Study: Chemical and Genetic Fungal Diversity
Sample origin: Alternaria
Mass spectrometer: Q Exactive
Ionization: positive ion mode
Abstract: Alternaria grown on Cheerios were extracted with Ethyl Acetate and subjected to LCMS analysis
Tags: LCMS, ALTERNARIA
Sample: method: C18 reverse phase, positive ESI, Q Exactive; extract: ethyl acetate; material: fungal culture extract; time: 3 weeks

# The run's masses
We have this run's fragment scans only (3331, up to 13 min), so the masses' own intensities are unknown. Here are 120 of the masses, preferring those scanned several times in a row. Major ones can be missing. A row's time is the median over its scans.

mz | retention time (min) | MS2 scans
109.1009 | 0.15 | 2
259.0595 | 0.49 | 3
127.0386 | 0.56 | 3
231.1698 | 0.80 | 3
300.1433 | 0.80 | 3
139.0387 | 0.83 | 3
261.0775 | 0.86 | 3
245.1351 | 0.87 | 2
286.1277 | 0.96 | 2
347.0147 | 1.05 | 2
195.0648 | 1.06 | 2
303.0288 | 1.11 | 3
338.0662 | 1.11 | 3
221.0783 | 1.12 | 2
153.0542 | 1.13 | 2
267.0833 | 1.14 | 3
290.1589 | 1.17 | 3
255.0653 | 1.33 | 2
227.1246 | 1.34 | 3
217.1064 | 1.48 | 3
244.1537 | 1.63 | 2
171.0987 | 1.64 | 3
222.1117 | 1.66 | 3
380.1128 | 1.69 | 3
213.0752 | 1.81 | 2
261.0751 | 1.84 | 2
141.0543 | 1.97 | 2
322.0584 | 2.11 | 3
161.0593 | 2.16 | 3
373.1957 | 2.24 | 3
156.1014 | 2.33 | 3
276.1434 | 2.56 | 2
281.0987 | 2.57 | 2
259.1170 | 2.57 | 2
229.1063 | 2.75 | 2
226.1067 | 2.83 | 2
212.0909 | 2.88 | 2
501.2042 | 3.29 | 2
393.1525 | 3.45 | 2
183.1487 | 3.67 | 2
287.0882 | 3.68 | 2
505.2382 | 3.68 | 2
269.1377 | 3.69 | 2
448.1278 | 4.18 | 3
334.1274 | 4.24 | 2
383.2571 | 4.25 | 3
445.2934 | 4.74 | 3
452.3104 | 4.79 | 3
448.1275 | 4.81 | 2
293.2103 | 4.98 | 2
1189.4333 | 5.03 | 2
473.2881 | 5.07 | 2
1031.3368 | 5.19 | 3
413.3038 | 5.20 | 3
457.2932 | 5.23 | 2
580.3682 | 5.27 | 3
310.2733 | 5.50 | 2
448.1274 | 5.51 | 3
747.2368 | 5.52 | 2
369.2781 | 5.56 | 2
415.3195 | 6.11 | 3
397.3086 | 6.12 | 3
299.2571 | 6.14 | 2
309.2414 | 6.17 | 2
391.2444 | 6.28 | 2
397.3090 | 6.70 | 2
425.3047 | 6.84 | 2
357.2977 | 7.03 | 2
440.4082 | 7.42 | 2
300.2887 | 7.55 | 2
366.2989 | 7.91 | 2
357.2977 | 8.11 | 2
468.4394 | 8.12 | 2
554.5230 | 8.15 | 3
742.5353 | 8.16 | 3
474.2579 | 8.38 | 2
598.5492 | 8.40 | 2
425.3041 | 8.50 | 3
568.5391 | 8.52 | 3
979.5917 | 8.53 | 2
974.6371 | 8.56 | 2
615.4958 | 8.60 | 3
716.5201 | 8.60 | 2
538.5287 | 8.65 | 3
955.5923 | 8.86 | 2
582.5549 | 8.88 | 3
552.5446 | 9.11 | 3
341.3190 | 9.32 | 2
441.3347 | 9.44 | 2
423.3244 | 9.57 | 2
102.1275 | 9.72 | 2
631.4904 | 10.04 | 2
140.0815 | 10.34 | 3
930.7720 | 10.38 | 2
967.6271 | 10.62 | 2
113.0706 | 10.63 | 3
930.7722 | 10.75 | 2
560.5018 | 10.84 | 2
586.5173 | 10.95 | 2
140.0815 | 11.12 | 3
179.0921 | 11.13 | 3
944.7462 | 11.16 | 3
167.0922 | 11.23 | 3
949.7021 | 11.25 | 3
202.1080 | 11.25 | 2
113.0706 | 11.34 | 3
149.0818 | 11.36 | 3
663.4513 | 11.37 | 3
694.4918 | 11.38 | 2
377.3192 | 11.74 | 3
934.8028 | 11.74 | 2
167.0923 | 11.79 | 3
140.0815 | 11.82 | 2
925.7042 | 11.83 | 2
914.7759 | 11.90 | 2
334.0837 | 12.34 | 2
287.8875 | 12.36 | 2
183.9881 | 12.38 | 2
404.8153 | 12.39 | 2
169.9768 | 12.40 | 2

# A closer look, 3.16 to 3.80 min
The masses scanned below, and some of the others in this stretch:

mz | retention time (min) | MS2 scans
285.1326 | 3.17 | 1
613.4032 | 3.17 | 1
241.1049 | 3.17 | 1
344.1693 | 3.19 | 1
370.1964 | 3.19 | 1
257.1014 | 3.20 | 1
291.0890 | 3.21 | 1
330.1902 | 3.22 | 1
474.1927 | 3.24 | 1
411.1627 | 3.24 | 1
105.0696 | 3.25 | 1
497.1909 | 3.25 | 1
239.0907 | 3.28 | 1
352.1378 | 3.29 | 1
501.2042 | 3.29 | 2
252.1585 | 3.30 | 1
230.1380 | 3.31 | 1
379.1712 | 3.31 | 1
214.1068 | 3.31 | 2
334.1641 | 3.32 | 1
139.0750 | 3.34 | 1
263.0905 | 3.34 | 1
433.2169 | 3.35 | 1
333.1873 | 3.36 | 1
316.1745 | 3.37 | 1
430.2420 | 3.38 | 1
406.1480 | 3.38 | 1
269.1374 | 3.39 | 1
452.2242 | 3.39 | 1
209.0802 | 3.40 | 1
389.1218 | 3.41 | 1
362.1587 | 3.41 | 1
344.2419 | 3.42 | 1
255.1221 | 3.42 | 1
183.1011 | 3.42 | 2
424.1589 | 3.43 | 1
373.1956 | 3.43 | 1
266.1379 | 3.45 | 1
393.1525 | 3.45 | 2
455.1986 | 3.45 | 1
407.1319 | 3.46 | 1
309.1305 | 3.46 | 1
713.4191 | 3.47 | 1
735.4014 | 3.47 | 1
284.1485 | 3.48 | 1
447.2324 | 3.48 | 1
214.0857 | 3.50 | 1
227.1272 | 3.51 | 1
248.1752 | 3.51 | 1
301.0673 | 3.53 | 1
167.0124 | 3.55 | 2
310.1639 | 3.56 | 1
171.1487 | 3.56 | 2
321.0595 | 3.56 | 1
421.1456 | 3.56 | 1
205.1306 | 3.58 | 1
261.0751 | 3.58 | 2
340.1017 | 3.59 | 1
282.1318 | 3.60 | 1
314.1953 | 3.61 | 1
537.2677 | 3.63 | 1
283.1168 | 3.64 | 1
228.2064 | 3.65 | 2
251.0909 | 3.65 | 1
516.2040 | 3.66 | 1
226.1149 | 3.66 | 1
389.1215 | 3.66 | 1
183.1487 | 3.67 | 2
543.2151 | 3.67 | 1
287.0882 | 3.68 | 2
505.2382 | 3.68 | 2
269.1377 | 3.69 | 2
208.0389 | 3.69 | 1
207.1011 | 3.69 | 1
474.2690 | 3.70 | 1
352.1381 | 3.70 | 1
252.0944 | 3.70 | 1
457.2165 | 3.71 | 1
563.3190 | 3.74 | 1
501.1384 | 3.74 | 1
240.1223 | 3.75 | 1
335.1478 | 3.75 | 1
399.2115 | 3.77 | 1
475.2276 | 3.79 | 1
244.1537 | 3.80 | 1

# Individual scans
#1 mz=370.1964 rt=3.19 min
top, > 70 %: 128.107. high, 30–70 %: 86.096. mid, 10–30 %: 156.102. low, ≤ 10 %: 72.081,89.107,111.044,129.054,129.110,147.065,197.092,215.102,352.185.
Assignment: Likely formula C17H27N3O6 ([M+H]+, ion C17H28N3O6+). Estimated probability 0.86.
Peak assignments:
m/z 215.102 C9H15N2O4+
m/z 156.102 C8H14NO2+
m/z 128.107 C7H14NO+
m/z 86.096 C5H12N+

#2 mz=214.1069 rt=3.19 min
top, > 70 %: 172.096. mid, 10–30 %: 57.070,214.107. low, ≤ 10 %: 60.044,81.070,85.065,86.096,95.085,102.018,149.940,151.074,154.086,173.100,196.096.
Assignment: Composition C10H16NO4+; not identified further. Estimated probability 1.00.
Peak assignments:
m/z 214.107 precursor
m/z 172.096 C8H14NO3+
m/z 95.085 C7H11+
m/z 86.096 C5H12N+
m/z 85.065 C5H9O+
m/z 57.070 C4H9+

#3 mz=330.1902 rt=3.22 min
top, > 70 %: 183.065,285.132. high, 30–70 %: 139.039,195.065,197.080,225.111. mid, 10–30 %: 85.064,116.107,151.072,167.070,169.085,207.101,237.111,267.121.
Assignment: Composition C16H28NO6+; not identified further. Estimated probability 1.00.
Peak assignments:
m/z 285.132 C14H21O6+
m/z 267.121 C14H19O5+
m/z 237.111 C13H17O4+
m/z 225.111 C12H17O4+
m/z 197.080 C10H13O4+
m/z 183.065 C9H11O4+
m/z 169.085 C9H13O3+
m/z 167.070 C9H11O3+
m/z 139.039 C7H7O3+
m/z 85.064 C5H9O+

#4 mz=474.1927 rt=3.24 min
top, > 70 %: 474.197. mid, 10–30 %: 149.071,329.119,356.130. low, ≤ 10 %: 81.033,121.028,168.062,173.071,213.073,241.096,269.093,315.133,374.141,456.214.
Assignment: By mass alone: 81.033 C5H5O+.

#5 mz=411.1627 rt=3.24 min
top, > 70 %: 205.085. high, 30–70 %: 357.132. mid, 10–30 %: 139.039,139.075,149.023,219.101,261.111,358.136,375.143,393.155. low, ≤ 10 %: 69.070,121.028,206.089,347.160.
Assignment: Losses from the precursor: 2 H2O to 375.143, 3 H2O to 357.132. By mass alone: 139.039 C7H7O3+, 69.070 C5H9+. Ranked ion formulas (unconfirmed): C14H28N4O8P+, score 0.12.

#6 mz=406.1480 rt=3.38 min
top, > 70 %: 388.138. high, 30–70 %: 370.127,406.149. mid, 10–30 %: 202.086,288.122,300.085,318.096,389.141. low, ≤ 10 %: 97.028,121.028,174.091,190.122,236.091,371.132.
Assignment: Likely formula C20H23NO8 ([M+H]+, ion C20H24NO8+). Estimated probability 0.81.
Peak assignments:
m/z 406.149 precursor
m/z 388.138 C20H22NO7+
m/z 370.127 C20H20NO6+
m/z 318.096 C16H16NO6+
m/z 300.085 C16H14NO5+
m/z 288.122 C16H18NO4+
m/z 236.091 C12H14NO4+
m/z 202.086 C12H12NO2+
m/z 190.122 C12H16NO+
m/z 174.091 C11H12NO+
m/z 121.028 C7H5O2+
m/z 97.028 C5H5O2+

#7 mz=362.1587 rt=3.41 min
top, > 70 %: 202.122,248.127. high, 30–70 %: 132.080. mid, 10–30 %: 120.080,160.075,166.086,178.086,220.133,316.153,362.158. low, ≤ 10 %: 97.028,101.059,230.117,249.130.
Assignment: Likely formula C19H23NO6 ([M+H]+, ion C19H24NO6+). Estimated probability 0.98. Likely class: Carboxylic acids and derivatives.
Peak assignments:
m/z 362.158 precursor
m/z 316.153 C18H22NO4+
m/z 248.127 C14H18NO3+
m/z 230.117 C14H16NO2+
m/z 220.133 C13H18NO2+
m/z 202.122 C13H16NO+
m/z 178.086 C10H12NO2+
m/z 166.086 C9H12NO2+
m/z 160.075 C10H10NO+
m/z 132.080 C9H10N+
m/z 120.080 C8H10N+
m/z 101.059 C5H9O2+
m/z 97.028 C5H5O2+

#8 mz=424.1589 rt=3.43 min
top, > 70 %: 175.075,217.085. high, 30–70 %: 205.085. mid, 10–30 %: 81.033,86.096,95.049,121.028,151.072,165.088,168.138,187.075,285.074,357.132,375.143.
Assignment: Ion formula probably C20H26NO9+. Estimated probability 0.85.
Peak assignments:
m/z 217.085 C13H13O3+
m/z 205.085 C12H13O3+
m/z 187.075 C12H11O2+
m/z 175.075 C11H11O2+
m/z 168.138 C10H18NO+
m/z 121.028 C7H5O2+
m/z 95.049 C6H7O+
m/z 81.033 C5H5O+

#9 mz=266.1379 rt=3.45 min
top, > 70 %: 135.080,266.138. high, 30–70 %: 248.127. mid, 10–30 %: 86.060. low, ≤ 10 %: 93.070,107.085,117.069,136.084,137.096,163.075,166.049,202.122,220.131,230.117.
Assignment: Composition C14H20NO4+; not identified further. Estimated probability 1.00.
Peak assignments:
m/z 266.138 precursor
m/z 248.127 C14H18NO3+
m/z 230.117 C14H16NO2+
m/z 202.122 C13H16NO+
m/z 166.049 C8H8NO3+
m/z 163.075 C10H11O2+
m/z 137.096 C9H13O+
m/z 135.080 C9H11O+
m/z 117.069 C9H9+
m/z 107.085 C8H11+
m/z 93.070 C7H9+
m/z 86.060 C4H8NO+

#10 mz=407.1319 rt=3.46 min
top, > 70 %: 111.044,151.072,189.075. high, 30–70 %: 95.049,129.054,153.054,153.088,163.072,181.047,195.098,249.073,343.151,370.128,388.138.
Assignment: By mass alone: 153.054 C8H9O3+, 129.054 C6H9O3+, 111.044 C6H7O2+, 95.049 C6H7O+.

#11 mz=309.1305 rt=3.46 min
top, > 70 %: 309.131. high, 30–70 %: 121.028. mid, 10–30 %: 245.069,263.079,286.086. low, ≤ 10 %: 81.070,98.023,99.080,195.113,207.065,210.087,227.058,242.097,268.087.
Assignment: Ion formula probably C14H22NaO6+. This ion alone may not settle the call.

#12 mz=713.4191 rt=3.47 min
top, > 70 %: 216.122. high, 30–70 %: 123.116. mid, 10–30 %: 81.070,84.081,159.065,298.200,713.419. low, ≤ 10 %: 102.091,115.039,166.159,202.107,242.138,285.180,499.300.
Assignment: Ion formula probably C36H61N2O12+. Estimated probability 0.67.
Peak assignments:
m/z 713.419 precursor
m/z 499.300 C25H43N2O8+
m/z 298.200 C16H28NO4+
m/z 285.180 C14H25N2O4+
m/z 242.138 C12H20NO4+
m/z 216.122 C10H18NO4+
m/z 202.107 C9H16NO4+
m/z 166.159 C11H20N+
m/z 159.065 C7H11O4+
m/z 123.116 C9H15+
m/z 115.039 C5H7O3+
m/z 102.091 C5H12NO+
m/z 84.081 C5H10N+
m/z 81.070 C6H9+

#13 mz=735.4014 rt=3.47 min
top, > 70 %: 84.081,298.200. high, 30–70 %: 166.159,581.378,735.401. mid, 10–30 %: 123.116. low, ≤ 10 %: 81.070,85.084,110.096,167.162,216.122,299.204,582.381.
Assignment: By mass alone: 166.159 C11H20N+, 123.116 C9H15+, 110.096 C7H12N+, 84.081 C5H10N+.

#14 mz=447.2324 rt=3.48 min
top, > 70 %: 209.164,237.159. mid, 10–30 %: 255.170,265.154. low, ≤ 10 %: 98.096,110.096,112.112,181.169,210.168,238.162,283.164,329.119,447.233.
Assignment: Ranked ion formulas (unconfirmed): C20H35N2O9+, score 0.76. Top candidate: [M+H]+ of C20H34N2O9. If C20H35N2O9+: fragments: 283.164 C14H23N2O4+, 265.154 C14H21N2O3+, 255.170 C13H23N2O3+, 237.159 C13H21N2O2+, 209.164 C12H21N2O+, 181.169 C11H21N2+, 112.112 C7H14N+, 110.096 C7H12N+, 98.096 C6H12N+.

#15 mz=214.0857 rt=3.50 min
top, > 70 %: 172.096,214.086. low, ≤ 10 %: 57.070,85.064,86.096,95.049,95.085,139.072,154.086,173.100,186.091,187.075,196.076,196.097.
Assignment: Ion formula probably C13H12NO2+. This scan alone may not settle the call.

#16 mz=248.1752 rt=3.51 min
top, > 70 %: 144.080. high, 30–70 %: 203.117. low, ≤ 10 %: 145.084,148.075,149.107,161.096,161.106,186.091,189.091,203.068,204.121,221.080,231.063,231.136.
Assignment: Tentatively tryptamine-C4:0, CCCC(=O)NCCc1c[nH]c2ccccc12 or a related isomer (C14H18N2O, [M+NH4]+). Estimated probability 0.64.
Peak assignments:
m/z 203.117 C12H15N2O+
m/z 144.080 C10H10N+
Ranked candidates for C14H18N2O [M+NH4]+:
tryptamine-C4:0, CCCC(=O)NCCc1c[nH]c2ccccc12 0.18
something else 0.82

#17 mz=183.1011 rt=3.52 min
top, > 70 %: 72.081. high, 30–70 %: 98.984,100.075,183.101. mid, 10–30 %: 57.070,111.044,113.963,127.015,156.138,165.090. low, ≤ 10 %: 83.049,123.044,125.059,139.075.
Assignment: Composition C10H15O3+; not identified further. Some main peaks are unassigned, so the spectrum may be mixed.

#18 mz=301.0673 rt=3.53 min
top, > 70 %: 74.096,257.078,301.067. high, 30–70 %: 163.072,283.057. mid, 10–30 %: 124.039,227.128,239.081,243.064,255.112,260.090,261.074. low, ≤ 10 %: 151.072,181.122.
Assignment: Likely formula C14H14O6 ([M+Na]+, ion C14H14NaO6+).

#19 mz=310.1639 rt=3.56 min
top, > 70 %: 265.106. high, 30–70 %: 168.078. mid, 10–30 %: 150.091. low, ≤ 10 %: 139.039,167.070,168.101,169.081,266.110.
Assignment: Likely formula C16H20O5 ([M+NH4]+, ion C16H24NO5+). Estimated probability 0.86.
Peak assignments:
m/z 265.106 C14H17O5+
m/z 168.078 C9H12O3+•
m/z 150.091 C9H12NO+

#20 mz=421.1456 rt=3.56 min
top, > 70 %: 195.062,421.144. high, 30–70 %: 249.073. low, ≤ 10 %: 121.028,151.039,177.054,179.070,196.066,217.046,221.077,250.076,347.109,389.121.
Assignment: Likely formula C19H26O9 ([M+Na]+, ion C19H26NaO9+). Estimated probability 0.99.
Peak assignments:
m/z 421.144 precursor
m/z 389.121 C18H22NaO8+
m/z 249.073 C11H14NaO5+
m/z 217.046 C10H10NaO4+
m/z 195.062 C8H12NaO4+

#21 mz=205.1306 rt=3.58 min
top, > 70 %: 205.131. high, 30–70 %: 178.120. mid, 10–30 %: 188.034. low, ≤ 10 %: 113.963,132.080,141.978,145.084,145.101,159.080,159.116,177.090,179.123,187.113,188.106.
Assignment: Composition C10H18N2NaO+; not identified further. This scan alone may not settle the call. Estimated probability 0.93.
Peak assignments:
m/z 205.131 precursor
m/z 178.120 C9H17NNaO+

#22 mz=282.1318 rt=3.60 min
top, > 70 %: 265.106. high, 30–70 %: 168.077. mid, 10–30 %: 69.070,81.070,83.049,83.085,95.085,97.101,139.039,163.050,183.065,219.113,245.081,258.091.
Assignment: Ion formula probably C14H20NO5+. This scan alone may not settle the call. Estimated probability 0.73.
Peak assignments:
m/z 265.106 C14H17O5+
m/z 183.065 C9H11O4+
m/z 168.077 C9H12O3+•
m/z 139.039 C7H7O3+
m/z 97.101 C7H13+
m/z 95.085 C7H11+
m/z 83.085 C6H11+
m/z 83.049 C5H7O+
m/z 81.070 C6H9+
m/z 69.070 C5H9+
Ranked candidates for C14H16O5 [M+NH4]+:
COc1cc(C(C)C2OC(=O)C=C2C)oc(=O)c1C 0.31
something else 0.69

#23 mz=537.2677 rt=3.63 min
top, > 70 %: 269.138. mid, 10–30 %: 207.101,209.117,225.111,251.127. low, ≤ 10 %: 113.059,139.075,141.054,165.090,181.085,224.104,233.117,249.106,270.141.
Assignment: Composition C28H41O10+; not identified further. Estimated probability 0.99. Likely class: Pyrans.
Peak assignments:
m/z 269.138 C14H21O5+
m/z 251.127 C14H19O4+
m/z 233.117 C14H17O3+
m/z 225.111 C12H17O4+
m/z 209.117 C12H17O3+
m/z 207.101 C12H15O3+
m/z 181.085 C10H13O3+
m/z 165.090 C10H13O2+
m/z 141.054 C7H9O3+
m/z 113.059 C6H9O2+

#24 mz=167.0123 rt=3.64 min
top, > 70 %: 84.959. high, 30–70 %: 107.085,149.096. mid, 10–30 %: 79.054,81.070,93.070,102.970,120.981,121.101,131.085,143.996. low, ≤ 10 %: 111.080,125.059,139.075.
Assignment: Likely inorganic or metal-containing ion. This scan alone may not settle the call. Estimated probability 0.78.

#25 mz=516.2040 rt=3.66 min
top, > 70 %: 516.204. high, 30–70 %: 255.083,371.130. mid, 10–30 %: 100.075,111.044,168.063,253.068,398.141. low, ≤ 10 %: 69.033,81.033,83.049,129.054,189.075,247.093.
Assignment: Ranked ion formulas (unconfirmed): C27H34NO7S+, score 0.63. If C27H34NO7S+: peaks explained: 398.141 C22H24NO4S+, 371.130 C21H23O4S+, 255.083 C16H15OS+, 253.068 C16H13OS+, 189.075 C8H13O5+, 129.054 C6H9O3+, 111.044 C6H7O2+, 100.075 C5H10NO+, 83.049 C5H7O+, 81.033 C5H5O+, 69.033 C4H5O+.

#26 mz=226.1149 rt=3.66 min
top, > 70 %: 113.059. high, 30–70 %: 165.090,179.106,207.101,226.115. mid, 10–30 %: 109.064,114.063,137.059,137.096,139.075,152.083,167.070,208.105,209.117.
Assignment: Likely formula C12H16O4 ([M+H]+, ion C12H17O4+). The selected precursor is its M+1 isotope peak. Estimated probability 0.90.

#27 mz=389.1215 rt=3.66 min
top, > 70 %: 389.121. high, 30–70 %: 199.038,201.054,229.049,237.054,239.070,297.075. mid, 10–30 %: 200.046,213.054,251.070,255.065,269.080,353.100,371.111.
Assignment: Ion formula probably C20H21O8+. Estimated probability 0.83.
Peak assignments:
m/z 389.121 precursor
m/z 371.111 C20H19O7+
m/z 353.100 C20H17O6+
m/z 297.075 C17H13O5+
m/z 269.080 C16H13O4+
m/z 255.065 C15H11O4+
m/z 251.070 C16H11O3+
m/z 239.070 C15H11O3+
m/z 237.054 C15H9O3+
m/z 229.049 C13H9O4+
m/z 213.054 C13H9O3+
m/z 201.054 C12H9O3+
m/z 200.046 C12H8O3+•
m/z 199.038 C12H7O3+

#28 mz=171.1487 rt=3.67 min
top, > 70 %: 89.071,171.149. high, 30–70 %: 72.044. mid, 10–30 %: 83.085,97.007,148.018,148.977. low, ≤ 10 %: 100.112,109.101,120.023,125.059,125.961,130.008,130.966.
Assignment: Tentatively 3-Cyclohexyl-1,1-dimethylurea, CN(C)C(=O)NC1CCCCC1 or a related isomer (C9H18N2O, [M+H]+). Estimated probability 0.56.
Peak assignments:
m/z 171.149 precursor
m/z 109.101 C8H13+
m/z 100.112 C6H14N+
m/z 89.071 C3H9N2O+
m/z 83.085 C6H11+
m/z 72.044 C3H6NO+
Ranked candidates for C9H18N2O [M+H]+:
3-Cyclohexyl-1,1-dimethylurea, CN(C)C(=O)NC1CCCCC1 0.48
something else 0.52

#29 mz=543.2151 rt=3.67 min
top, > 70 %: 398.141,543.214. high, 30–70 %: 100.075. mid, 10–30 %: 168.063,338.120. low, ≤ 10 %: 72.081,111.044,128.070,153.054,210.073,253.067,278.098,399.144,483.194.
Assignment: Ion formula probably C22H36N2NaO12+. This ion alone may not settle the call. Estimated probability 0.68.
Peak assignments:
m/z 543.214 precursor
m/z 483.194 C20H32N2NaO10+
m/z 398.141 C16H25NNaO9+
m/z 338.120 C14H21NNaO7+
m/z 253.067 C10H14NaO6+
m/z 210.073 C8H13NNaO4+
m/z 168.063 C6H11NNaO3+
m/z 128.070 C6H10NO2+
m/z 111.044 C6H7O2+
m/z 100.075 C5H10NO+
m/z 72.081 C4H10N+

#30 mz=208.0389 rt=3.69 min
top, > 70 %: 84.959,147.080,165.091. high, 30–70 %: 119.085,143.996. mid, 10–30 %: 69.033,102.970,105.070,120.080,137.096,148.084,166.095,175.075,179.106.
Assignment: By mass alone: 69.033 C4H5O+.

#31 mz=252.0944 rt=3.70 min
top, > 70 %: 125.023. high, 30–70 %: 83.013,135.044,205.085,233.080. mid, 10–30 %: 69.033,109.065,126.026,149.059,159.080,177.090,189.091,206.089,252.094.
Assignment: By mass alone: 125.023 C6H5O3+, 83.013 C4H3O2+, 69.033 C4H5O+.

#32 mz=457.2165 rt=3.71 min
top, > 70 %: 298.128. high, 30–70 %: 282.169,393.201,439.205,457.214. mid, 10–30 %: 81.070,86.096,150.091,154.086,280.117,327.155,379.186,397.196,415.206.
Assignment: Likely formula C21H32N2O9 ([M+H]+, ion C21H33N2O9+). Estimated probability 0.95.
Peak assignments:
m/z 457.214 precursor
m/z 439.205 C21H31N2O8+
m/z 415.206 C19H31N2O8+
m/z 397.196 C19H29N2O7+
m/z 393.201 C20H29N2O6+
m/z 379.186 C19H27N2O6+
m/z 327.155 C15H23N2O6+
m/z 298.128 C14H20NO6+
m/z 282.169 C15H24NO4+
m/z 280.117 C14H18NO5+
m/z 154.086 C8H12NO2+
m/z 150.091 C9H12NO+
m/z 86.096 C5H12N+
m/z 81.070 C6H9+

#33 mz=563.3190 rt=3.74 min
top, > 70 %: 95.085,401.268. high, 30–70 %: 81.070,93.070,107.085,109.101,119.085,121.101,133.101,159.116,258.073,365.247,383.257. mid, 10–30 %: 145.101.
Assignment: Likely formula C31H46O9 ([M+H]+, ion C31H47O9+). Estimated probability 0.93.
Peak assignments:
m/z 401.268 C25H37O4+
m/z 383.257 C25H35O3+
m/z 365.247 C25H33O2+
m/z 258.073 C11H14O7+•
m/z 159.116 C12H15+
m/z 145.101 C11H13+
m/z 133.101 C10H13+
m/z 119.085 C9H11+
m/z 109.101 C8H13+
m/z 107.085 C8H11+
m/z 95.085 C7H11+
m/z 93.070 C7H9+
m/z 81.070 C6H9+

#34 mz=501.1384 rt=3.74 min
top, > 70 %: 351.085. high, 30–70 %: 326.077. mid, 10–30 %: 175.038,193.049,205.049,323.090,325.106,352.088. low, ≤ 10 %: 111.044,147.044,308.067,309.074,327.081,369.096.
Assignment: Likely formula C25H24O11 ([M+H]+, ion C25H25O11+). Estimated probability 0.75.
Peak assignments:
m/z 369.096 C20H17O7+
m/z 351.085 C20H15O6+
m/z 326.077 C18H14O6+•
m/z 325.106 C19H17O5+
m/z 323.090 C19H15O5+
m/z 309.074 C18H13O5+
m/z 205.049 C11H9O4+
m/z 193.049 C10H9O4+
m/z 175.038 C10H7O3+
m/z 147.044 C9H7O2+
m/z 111.044 C6H7O2+

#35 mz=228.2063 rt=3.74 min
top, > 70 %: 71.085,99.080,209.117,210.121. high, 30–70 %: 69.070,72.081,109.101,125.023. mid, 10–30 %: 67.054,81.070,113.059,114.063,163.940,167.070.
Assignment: Composition C12H26N3O+; not identified further. This scan alone may not settle the call.

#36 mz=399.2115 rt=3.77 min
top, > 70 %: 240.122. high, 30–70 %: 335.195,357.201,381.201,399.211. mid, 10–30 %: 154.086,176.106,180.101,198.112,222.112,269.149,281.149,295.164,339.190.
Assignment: Likely formula C19H30N2O7 ([M+H]+, ion C19H31N2O7+). Estimated probability 0.89.
Peak assignments:
m/z 399.211 precursor
m/z 381.201 C19H29N2O6+
m/z 357.201 C17H29N2O6+
m/z 339.190 C17H27N2O5+
m/z 335.195 C18H27N2O4+
m/z 295.164 C15H23N2O4+
m/z 281.149 C14H21N2O4+
m/z 269.149 C13H21N2O4+
m/z 240.122 C12H18NO4+
m/z 222.112 C12H16NO3+
m/z 198.112 C10H16NO3+
m/z 180.101 C10H14NO2+
m/z 176.106 C11H14NO+
m/z 154.086 C8H12NO2+

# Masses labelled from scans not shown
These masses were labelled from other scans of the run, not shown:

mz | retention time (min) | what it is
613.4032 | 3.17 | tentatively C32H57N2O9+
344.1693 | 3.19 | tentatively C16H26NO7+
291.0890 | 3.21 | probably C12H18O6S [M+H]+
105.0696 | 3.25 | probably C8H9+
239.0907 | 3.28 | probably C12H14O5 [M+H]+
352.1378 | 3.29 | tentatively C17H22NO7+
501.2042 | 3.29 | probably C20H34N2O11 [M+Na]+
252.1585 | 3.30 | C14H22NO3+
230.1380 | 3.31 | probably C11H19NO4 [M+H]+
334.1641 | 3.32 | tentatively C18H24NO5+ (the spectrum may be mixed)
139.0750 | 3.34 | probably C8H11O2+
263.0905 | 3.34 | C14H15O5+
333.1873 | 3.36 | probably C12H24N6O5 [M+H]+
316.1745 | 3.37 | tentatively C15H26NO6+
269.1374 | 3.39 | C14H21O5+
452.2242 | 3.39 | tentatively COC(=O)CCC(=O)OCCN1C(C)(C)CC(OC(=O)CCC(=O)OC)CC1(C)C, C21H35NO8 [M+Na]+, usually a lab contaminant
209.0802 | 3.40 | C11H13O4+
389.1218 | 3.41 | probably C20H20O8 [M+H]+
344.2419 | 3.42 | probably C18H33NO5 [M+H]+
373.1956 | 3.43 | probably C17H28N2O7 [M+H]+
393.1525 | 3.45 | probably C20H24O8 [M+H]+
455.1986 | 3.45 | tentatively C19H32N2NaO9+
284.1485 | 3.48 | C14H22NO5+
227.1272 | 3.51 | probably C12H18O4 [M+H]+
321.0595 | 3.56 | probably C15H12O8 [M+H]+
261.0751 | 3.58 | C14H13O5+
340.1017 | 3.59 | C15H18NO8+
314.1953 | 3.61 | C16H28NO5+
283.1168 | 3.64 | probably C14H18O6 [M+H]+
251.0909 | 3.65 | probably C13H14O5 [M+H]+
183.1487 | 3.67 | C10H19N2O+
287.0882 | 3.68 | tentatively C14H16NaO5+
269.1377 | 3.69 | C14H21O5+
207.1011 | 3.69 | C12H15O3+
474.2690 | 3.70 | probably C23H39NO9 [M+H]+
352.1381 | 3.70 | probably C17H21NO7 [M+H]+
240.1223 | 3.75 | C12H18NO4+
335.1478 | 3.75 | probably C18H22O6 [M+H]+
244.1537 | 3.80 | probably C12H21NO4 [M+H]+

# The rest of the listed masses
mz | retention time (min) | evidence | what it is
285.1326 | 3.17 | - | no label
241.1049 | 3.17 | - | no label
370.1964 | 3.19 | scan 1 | probably C17H27N3O6 [M+H]+
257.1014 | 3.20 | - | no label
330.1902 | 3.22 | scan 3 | C16H28NO6+
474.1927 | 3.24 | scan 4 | no label
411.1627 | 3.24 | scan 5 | no label
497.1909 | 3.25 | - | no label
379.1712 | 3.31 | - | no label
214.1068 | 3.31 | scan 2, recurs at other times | C10H16NO4+ (perhaps background, or a peak's tail)
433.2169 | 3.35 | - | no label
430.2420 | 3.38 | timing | probably [M+H]+ of the molecule that gives 452.2242 (C21H35NO8), usually a lab contaminant
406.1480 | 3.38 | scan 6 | probably C20H23NO8 [M+H]+
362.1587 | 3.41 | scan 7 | probably C19H23NO6 [M+H]+
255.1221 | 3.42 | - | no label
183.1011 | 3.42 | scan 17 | probably C10H15O3+ (the spectrum may be mixed)
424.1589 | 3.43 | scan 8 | tentatively C20H26NO9+
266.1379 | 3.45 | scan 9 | C14H20NO4+
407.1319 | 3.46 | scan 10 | no label
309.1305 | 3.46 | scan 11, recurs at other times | tentatively C14H22NaO6+ (perhaps background, or a peak's tail)
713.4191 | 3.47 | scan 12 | tentatively C36H61N2O12+
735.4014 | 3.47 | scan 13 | no label
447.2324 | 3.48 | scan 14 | no label
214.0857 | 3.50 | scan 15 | tentatively C13H12NO2+
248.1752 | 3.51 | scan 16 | tentatively tryptamine-C4:0 or an isomer, C14H18N2O [M+NH4]+
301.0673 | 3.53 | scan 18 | probably C14H14O6 [M+Na]+
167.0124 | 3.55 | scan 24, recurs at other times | probably an inorganic or metal-containing ion (perhaps background, or a peak's tail)
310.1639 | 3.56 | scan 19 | probably C16H20O5 [M+NH4]+
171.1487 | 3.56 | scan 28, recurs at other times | tentatively 3-Cyclohexyl-1,1-dimethylurea or an isomer, C9H18N2O [M+H]+ (perhaps background, or a peak's tail)
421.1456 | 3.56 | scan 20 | probably C19H26O9 [M+Na]+
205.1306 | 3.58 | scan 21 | probably C10H18N2NaO+
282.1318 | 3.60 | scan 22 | tentatively C14H20NO5+
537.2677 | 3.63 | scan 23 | C28H41O10+
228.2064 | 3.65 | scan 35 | probably C12H26N3O+
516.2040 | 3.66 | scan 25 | no label
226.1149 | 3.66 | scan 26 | perhaps an isotope peak of C12H17O4+
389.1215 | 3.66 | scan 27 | tentatively C20H21O8+
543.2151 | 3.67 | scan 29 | tentatively C22H36N2NaO12+
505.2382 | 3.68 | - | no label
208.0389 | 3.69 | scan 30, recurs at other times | no label (perhaps background, or a peak's tail)
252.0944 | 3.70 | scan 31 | no label
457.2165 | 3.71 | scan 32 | probably C21H32N2O9 [M+H]+
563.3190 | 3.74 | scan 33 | probably C31H46O9 [M+H]+
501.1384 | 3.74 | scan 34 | probably C25H24O11 [M+H]+
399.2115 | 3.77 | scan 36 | probably C19H30N2O7 [M+H]+
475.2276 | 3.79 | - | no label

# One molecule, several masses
- At 3.39 min, 2 masses probably come from one molecule, tentatively COC(=O)CCC(=O)OCCN1C(C)(C)CC(OC(=O)CCC(=O)OC)CC1(C)C (C21H35NO8), usually a lab contaminant: 452.2242 [M+Na]+ and 430.2420 [M+H]+.